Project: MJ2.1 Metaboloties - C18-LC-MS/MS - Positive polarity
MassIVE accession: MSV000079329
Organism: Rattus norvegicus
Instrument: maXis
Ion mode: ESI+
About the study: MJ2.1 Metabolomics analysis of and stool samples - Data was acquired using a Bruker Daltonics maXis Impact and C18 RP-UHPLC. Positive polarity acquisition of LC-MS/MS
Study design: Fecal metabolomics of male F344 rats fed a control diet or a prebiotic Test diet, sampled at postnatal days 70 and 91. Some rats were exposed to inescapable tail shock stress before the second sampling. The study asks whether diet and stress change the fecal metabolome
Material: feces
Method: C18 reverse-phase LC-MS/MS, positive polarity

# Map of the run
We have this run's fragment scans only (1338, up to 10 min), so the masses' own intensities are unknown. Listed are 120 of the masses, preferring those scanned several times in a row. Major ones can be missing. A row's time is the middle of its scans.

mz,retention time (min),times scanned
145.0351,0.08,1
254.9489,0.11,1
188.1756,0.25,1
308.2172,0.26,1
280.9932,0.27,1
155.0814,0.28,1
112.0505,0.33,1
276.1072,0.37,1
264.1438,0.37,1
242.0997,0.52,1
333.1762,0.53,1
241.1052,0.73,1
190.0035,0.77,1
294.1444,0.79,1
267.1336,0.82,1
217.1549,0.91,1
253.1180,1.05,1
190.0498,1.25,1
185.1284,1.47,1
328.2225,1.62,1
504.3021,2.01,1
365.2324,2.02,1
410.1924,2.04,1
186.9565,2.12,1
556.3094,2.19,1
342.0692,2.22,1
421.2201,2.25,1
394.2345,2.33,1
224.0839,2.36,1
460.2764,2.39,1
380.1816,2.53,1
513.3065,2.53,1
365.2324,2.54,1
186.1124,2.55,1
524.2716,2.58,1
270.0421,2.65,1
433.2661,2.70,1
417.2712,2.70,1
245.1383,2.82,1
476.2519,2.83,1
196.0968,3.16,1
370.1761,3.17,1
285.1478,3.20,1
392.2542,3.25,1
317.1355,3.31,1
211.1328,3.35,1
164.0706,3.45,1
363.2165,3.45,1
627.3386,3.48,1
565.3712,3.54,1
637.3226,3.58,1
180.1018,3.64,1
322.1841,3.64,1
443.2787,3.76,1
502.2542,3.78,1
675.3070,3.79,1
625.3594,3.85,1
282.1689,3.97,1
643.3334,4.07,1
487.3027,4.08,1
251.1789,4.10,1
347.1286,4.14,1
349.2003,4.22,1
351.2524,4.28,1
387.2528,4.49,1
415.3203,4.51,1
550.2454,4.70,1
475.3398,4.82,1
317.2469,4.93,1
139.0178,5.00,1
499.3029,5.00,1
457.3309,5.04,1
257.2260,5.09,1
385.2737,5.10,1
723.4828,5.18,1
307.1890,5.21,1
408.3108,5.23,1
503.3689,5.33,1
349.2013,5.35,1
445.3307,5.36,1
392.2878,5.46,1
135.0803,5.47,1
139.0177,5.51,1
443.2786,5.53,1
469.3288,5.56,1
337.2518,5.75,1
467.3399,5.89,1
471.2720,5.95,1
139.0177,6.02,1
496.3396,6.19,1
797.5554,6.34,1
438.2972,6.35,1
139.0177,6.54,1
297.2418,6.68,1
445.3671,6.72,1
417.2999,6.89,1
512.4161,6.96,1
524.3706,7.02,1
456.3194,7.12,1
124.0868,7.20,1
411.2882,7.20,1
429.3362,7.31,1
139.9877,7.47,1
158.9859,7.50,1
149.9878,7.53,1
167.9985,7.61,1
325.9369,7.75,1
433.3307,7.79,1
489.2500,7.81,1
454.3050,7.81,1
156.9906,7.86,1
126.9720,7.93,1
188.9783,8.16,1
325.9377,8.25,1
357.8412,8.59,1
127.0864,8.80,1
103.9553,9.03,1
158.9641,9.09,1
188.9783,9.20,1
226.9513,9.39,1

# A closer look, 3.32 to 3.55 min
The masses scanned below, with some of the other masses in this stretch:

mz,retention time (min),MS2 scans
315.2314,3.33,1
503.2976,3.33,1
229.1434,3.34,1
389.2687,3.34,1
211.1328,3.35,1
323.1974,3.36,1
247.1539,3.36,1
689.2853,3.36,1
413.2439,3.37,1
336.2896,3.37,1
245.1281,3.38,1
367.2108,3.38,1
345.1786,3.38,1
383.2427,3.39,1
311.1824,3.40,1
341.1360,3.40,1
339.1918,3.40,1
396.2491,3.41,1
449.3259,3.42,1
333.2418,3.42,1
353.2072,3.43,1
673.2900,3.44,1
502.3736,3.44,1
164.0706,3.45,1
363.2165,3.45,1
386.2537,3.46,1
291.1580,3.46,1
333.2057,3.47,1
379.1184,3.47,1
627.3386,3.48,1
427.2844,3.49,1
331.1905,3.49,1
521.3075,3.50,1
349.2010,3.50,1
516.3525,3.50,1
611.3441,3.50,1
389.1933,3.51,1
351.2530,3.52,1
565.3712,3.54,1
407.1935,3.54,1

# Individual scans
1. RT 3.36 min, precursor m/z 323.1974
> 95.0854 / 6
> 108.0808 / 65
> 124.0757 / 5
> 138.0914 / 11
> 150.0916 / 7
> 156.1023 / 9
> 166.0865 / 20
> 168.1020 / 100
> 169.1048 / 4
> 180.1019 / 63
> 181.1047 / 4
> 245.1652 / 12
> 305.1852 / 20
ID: Fragment formulas: 305.1852 C17H25N2O3+, 180.1019 C10H14NO2+, 168.1020 C9H14NO2+, 108.0808 C7H10N+. Best ion formula, uncertain: C17H27N2O4+.

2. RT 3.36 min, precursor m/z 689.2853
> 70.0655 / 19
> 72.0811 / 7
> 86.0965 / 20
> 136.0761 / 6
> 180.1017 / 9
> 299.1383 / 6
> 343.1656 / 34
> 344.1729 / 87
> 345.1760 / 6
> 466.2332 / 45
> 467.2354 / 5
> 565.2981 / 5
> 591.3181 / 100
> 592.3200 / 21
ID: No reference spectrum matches. No confident formula. Fragments with one fitting formula: 136.0761 C8H10NO+, 86.0965 C5H12N+, 72.0811 C4H10N+, 70.0655 C4H8N+. Possible markers: 86.0965 (leucine or isoleucine immonium), 70.0655 (proline immonium).

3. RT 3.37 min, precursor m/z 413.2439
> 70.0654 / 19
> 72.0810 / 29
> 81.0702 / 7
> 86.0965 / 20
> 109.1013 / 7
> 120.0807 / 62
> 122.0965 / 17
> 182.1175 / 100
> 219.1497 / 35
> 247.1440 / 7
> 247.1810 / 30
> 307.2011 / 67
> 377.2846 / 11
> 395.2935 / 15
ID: Best ion formula, uncertain: C24H33N2O4+. A better scan would help confirm this.

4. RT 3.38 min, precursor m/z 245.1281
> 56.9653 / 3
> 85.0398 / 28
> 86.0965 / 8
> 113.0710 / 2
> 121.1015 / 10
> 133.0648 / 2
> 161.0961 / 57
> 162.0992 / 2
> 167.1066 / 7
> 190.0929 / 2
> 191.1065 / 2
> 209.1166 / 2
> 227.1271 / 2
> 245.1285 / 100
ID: Fragment formulas: 161.0961 C11H13O+, 121.1015 C9H13+, 86.0965 C5H12N+, 85.0398 C3H5N2O+. The ion is C14H17N2O2+.

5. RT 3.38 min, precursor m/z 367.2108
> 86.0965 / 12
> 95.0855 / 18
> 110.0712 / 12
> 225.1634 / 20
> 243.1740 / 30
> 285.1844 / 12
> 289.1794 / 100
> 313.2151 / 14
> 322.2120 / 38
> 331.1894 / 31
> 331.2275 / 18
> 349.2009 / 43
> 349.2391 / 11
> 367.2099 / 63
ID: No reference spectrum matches. No confident formula. Neutral losses: H2O to 349.2009, 2 H2O to 331.1894. Fragments with one fitting formula: 110.0712 C5H8N3+, 95.0855 C7H11+, 86.0965 C5H12N+.

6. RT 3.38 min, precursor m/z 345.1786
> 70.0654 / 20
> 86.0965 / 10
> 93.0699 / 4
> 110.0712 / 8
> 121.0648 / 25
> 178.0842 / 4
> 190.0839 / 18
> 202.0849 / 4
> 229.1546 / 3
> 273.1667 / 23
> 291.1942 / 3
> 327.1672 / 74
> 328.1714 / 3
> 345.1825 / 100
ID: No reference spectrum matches. No confident formula. Neutral losses: H2O to 327.1672. Fragments with one fitting formula: 121.0648 C8H9O+, 110.0712 C5H8N3+, 93.0699 C7H9+, 86.0965 C5H12N+, 70.0654 C4H8N+. Possible markers: 70.0654 (proline immonium).

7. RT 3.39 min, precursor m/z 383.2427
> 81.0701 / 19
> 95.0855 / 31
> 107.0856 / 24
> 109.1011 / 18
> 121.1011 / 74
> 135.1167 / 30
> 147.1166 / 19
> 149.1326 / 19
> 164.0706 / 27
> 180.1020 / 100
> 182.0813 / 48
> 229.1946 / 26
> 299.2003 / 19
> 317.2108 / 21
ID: The ion is C21H35O6+. This ion alone may not settle the call.

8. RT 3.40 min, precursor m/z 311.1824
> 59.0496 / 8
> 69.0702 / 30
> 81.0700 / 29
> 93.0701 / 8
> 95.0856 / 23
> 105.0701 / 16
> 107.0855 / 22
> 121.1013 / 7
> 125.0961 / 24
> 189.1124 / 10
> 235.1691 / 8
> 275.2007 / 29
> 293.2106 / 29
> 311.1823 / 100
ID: Assigned product ions: 125.0961 C8H13O+, 107.0855 C8H11+, 105.0701 C8H9+, 95.0856 C7H11+, 81.0700 C6H9+, 69.0702 C5H9+. Best ion formula, uncertain: C15H28NaO5+.

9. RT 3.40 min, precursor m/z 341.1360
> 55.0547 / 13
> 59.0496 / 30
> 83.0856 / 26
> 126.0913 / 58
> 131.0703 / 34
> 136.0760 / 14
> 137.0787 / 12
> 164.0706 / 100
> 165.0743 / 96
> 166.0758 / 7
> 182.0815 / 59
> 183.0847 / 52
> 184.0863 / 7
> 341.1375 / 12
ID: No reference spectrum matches. No confident formula. Fragments with one fitting formula: 136.0760 C8H10NO+, 131.0703 C6H11O3+, 83.0856 C6H11+, 59.0496 C3H7O+, 55.0547 C4H7+.

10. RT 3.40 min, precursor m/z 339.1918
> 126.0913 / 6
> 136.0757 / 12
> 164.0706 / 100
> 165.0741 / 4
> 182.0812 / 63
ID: Best ion formula, uncertain: C20H28NaO3+. This ion alone may not settle the call. Much of the strong signal is not assigned to this ion.

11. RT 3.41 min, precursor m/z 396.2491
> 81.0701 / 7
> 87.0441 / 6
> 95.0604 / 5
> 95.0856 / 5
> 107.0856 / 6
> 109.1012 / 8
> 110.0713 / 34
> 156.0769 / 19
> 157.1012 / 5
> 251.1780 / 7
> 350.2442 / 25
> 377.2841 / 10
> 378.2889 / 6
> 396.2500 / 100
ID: Likely formula C20H33N3O5 ([M+H]+, ion C20H34N3O5+).
Ranked candidates for C20H33N3O5 [M+H]+:
  O=C(O)CCCCCCCCCCCCC(=O)NC(Cc1cnc[nH]1)C(=O)O (in silico) 0.15
  CCCCCCCCCCOC(=O)CCC(=O)NC(Cc1cnc[nH]1)C(=O)O (in silico) 0.03
  none of these 0.82

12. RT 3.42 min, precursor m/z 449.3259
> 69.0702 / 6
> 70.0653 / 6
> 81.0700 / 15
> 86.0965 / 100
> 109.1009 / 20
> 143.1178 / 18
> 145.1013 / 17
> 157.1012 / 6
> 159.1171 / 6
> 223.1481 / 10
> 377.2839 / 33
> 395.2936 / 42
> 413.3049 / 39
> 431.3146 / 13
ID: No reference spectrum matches. No confident formula. Neutral losses: H2O to 431.3146, 2 H2O to 413.3049, 3 H2O to 395.2936. Fragments with one fitting formula: 145.1013 C11H13+, 109.1009 C8H13+, 86.0965 C5H12N+, 81.0700 C6H9+, 70.0653 C4H8N+. Possible markers: 86.0965 (leucine or isoleucine immonium).

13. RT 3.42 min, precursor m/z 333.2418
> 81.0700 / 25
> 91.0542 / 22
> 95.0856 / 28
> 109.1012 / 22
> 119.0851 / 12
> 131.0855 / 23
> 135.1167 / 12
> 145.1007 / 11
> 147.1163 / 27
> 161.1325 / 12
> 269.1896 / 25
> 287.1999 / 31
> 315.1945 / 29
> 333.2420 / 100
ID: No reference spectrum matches. No confident formula. Neutral losses: C2H6O to 287.1999. Fragments with one fitting formula: 147.1163 C11H15+, 131.0855 C10H11+, 109.1012 C8H13+, 95.0856 C7H11+, 81.0700 C6H9+.

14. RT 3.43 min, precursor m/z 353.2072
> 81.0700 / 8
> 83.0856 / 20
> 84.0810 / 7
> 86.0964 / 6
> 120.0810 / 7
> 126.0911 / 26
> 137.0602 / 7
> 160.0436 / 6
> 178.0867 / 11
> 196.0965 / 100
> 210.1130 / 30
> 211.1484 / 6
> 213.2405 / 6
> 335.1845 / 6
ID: Best ion formula, uncertain: C18H29N2O5+.

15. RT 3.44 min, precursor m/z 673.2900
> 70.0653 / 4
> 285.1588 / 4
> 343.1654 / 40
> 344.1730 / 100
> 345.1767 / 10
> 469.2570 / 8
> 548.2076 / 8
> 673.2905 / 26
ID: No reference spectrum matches. Tentative formulas, best first: C41H41N2O7+, score 0.08.

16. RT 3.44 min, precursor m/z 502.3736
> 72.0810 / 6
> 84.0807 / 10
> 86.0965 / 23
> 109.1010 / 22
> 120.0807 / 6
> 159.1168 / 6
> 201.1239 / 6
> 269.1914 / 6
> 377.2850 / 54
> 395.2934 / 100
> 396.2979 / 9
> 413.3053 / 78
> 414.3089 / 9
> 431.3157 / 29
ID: Fragments: 431.3157 C27H43O4+, 413.3053 C27H41O3+. The ion is C27H52NO7+.

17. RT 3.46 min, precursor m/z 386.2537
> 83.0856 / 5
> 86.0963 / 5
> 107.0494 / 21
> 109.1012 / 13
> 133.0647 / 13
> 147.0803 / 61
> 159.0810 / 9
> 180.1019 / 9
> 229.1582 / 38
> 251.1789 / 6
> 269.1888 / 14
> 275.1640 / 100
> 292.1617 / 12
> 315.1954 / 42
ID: Best ion formula, uncertain: C20H36NO6+. This ion alone may not settle the call.

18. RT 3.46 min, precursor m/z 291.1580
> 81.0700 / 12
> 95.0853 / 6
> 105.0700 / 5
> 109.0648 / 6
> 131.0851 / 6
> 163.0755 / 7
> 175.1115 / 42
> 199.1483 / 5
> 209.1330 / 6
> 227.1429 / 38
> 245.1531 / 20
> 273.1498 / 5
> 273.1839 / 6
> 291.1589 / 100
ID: Fragment formulas: 245.1531 C16H21O2+, 227.1429 C16H19O+, 175.1115 C12H15O+, 81.0700 C6H9+. Best ion formula, uncertain: C17H23O4+.

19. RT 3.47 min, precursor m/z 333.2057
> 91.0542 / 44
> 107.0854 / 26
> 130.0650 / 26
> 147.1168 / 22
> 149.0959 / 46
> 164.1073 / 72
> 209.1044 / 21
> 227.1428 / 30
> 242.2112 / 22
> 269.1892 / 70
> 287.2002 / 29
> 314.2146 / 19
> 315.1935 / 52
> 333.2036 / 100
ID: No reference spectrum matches. No confident formula. Neutral losses: CH2O2 to 287.2002, CH2O2 + H2O to 269.1892. Fragments with one fitting formula: 147.1168 C11H15+, 130.0650 C9H8N+, 107.0854 C8H11+, 91.0542 C7H7+. Possible markers: 130.0650 (indole methylene), 91.0542 (benzyl or tropylium).

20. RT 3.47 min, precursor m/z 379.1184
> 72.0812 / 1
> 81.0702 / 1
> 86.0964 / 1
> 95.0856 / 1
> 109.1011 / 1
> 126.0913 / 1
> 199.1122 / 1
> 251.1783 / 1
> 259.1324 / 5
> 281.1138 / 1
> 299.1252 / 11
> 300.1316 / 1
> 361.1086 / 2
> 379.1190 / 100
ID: Fragments: 299.1252 C16H20NaO4+, 259.1324 C16H19O3+. Best ion formula, uncertain: C17H24NaO6S+.

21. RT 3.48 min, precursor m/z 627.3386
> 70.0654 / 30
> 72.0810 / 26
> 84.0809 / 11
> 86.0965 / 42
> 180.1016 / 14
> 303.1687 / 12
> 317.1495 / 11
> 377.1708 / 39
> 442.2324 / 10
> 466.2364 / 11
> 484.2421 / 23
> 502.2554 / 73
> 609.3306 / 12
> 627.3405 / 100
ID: Likely formula C33H46N4O8 ([M+H]+, ion C33H47N4O8+). A better scan would help confirm this.

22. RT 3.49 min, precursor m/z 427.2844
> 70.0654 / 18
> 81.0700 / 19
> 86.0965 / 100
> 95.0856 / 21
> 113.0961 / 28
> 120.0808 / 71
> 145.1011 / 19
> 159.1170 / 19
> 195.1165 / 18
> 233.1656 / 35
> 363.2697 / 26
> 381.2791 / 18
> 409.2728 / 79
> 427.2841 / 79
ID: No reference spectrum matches. No confident formula. Neutral losses: H2O to 409.2728, CH2O2 to 381.2791, CH2O2 + H2O to 363.2697. Fragments with one fitting formula: 145.1011 C11H13+, 120.0808 C8H10N+, 113.0961 C7H13O+, 95.0856 C7H11+, 86.0965 C5H12N+. Possible markers: 120.0808 (phenylalanine immonium), 86.0965 (leucine or isoleucine immonium).

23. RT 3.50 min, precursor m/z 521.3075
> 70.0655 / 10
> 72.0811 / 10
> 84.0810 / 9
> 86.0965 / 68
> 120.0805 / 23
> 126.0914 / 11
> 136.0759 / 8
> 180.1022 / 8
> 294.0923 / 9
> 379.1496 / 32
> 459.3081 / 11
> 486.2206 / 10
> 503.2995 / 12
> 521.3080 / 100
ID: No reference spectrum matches. No confident formula. Fragments with one fitting formula: 126.0914 C7H12NO+, 120.0805 C8H10N+, 86.0965 C5H12N+, 72.0811 C4H10N+, 70.0655 C4H8N+. Possible markers: 120.0805 (phenylalanine immonium), 86.0965 (leucine or isoleucine immonium).

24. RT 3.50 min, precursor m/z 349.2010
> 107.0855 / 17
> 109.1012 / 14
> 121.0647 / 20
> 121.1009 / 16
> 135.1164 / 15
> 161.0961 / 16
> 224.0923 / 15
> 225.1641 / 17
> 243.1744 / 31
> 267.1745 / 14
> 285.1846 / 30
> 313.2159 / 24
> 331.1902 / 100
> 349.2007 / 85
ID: Assigned product ions: 331.1902 C20H27O4+, 285.1846 C19H25O2+, 243.1744 C17H23O+, 121.0647 C8H9O+. Likely formula C20H28O5 ([M+H]+, ion C20H29O5+).

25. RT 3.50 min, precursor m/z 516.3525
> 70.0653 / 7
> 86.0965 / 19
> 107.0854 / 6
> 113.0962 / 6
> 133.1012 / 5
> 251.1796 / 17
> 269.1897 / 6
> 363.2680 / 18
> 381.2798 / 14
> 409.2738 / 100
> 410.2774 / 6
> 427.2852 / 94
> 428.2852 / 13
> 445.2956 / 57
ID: Assigned ions: 445.2956 C27H41O5+, 427.2852 C27H39O4+. Likely formula C27H46O8 ([M+NH4]+, ion C27H50NO8+). Class: Steroids and steroid derivatives.

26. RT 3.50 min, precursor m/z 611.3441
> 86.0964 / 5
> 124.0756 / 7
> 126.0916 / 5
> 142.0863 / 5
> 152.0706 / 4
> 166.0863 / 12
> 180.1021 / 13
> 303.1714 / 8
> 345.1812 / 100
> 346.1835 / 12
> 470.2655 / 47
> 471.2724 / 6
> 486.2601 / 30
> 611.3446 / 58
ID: Assigned ions: 486.2601 C26H36N3O6+, 470.2655 C26H36N3O5+, 345.1812 C19H25N2O4+, 303.1714 C17H23N2O3+, 180.1021 C10H14NO2+, 166.0863 C9H12NO2+. Likely formula C33H46N4O7 ([M+H]+, ion C33H47N4O7+). Class: Tetrapyrroles and derivatives.
Ranked candidates for C33H46N4O7 [M+H]+:
  CCC1C(C=C2NC(Cc3[nH]c(CC4NC(=O)C(C(C)O)=C4C)c(C)c3CCC(=O)O)=C(CCC(=O)O)C2C)NC(=O)C1C 0.09
  CCC1C(CC2=NC(Cc3[nH]c(CC4NC(=O)C(CCO)=C4C)c(C)c3CCC(=O)O)C(CCC(=O)O)=C2C)NC(=O)C1C (in silico) 0.07
  CCC1=C(C)C(Cc2[nH]c(Cc3[nH]c(CC4NC(=O)C(C)C4CCO)c(C)c3CCC(=O)O)c(CCC(=O)O)c2C)NC1=O (in silico) 0.04
  none of these 0.80

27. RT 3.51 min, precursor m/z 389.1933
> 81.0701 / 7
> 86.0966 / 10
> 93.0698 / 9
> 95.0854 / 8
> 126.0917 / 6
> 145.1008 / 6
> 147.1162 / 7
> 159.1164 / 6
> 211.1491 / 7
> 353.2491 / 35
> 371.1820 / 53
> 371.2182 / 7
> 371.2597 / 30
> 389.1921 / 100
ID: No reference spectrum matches. No confident formula. Neutral losses: H2O to 371.1820. Fragments with one fitting formula: 147.1162 C11H15+, 95.0854 C7H11+, 93.0698 C7H9+, 86.0966 C5H12N+, 81.0701 C6H9+. Possible markers: 86.0966 (leucine or isoleucine immonium).

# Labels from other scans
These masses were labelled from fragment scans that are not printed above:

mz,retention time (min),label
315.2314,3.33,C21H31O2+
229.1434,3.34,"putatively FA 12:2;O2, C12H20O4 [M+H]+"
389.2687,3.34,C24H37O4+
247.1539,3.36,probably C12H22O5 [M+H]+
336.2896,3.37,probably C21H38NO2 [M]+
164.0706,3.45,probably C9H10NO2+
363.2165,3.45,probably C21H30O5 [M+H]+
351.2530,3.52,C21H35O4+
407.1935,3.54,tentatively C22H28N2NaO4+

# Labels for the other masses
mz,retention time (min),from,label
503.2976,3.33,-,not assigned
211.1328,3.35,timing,probably [M+H-H2O]+ of the molecule that gives 229.1434 (putatively FA 12:2;O2)
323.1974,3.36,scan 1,tentatively C17H27N2O4+
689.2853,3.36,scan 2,not assigned
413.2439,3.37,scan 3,tentatively C24H33N2O4+
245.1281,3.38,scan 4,C14H17N2O2+
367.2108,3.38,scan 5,not assigned
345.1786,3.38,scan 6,not assigned
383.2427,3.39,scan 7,probably C21H35O6+
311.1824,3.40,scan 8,tentatively C15H28NaO5+
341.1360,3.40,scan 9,not assigned
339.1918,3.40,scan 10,tentatively C20H28NaO3+ (the spectrum may be mixed)
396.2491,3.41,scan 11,probably C20H33N3O5 [M+H]+
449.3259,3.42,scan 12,not assigned
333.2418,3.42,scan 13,not assigned
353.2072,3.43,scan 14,tentatively C18H29N2O5+
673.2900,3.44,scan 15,not assigned
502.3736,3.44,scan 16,probably C27H52NO7+
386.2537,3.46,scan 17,tentatively C20H36NO6+
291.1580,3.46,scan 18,tentatively C17H23O4+
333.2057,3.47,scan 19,not assigned
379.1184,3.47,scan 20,tentatively C17H24NaO6S+
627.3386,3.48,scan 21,probably C33H46N4O8 [M+H]+
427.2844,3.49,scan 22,not assigned
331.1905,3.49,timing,probably [M+H-H2O]+ of the molecule that gives 349.2010 (C20H28O5)
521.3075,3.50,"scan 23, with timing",probably [M+Na]+ of the molecule that gives 516.3525 (C27H46O8)
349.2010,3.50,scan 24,probably C20H28O5 [M+H]+
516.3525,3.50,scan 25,probably C27H46O8 [M+NH4]+
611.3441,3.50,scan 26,probably C33H46N4O7 [M+H]+
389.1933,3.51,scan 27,not assigned
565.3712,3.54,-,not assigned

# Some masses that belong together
- At 3.34 min, 2 masses probably come from one molecule, putatively FA 12:2;O2 (C12H20O4): 229.1434 [M+H]+ and 211.1328 [M+H-H2O]+.
- At 3.50 min, 2 masses probably come from one molecule, C20H28O5: 349.2010 [M+H]+ and 331.1905 [M+H-H2O]+.
- At 3.50 min, 2 masses probably come from one molecule, C27H46O8: 516.3525 [M+NH4]+ and 521.3075 [M+Na]+.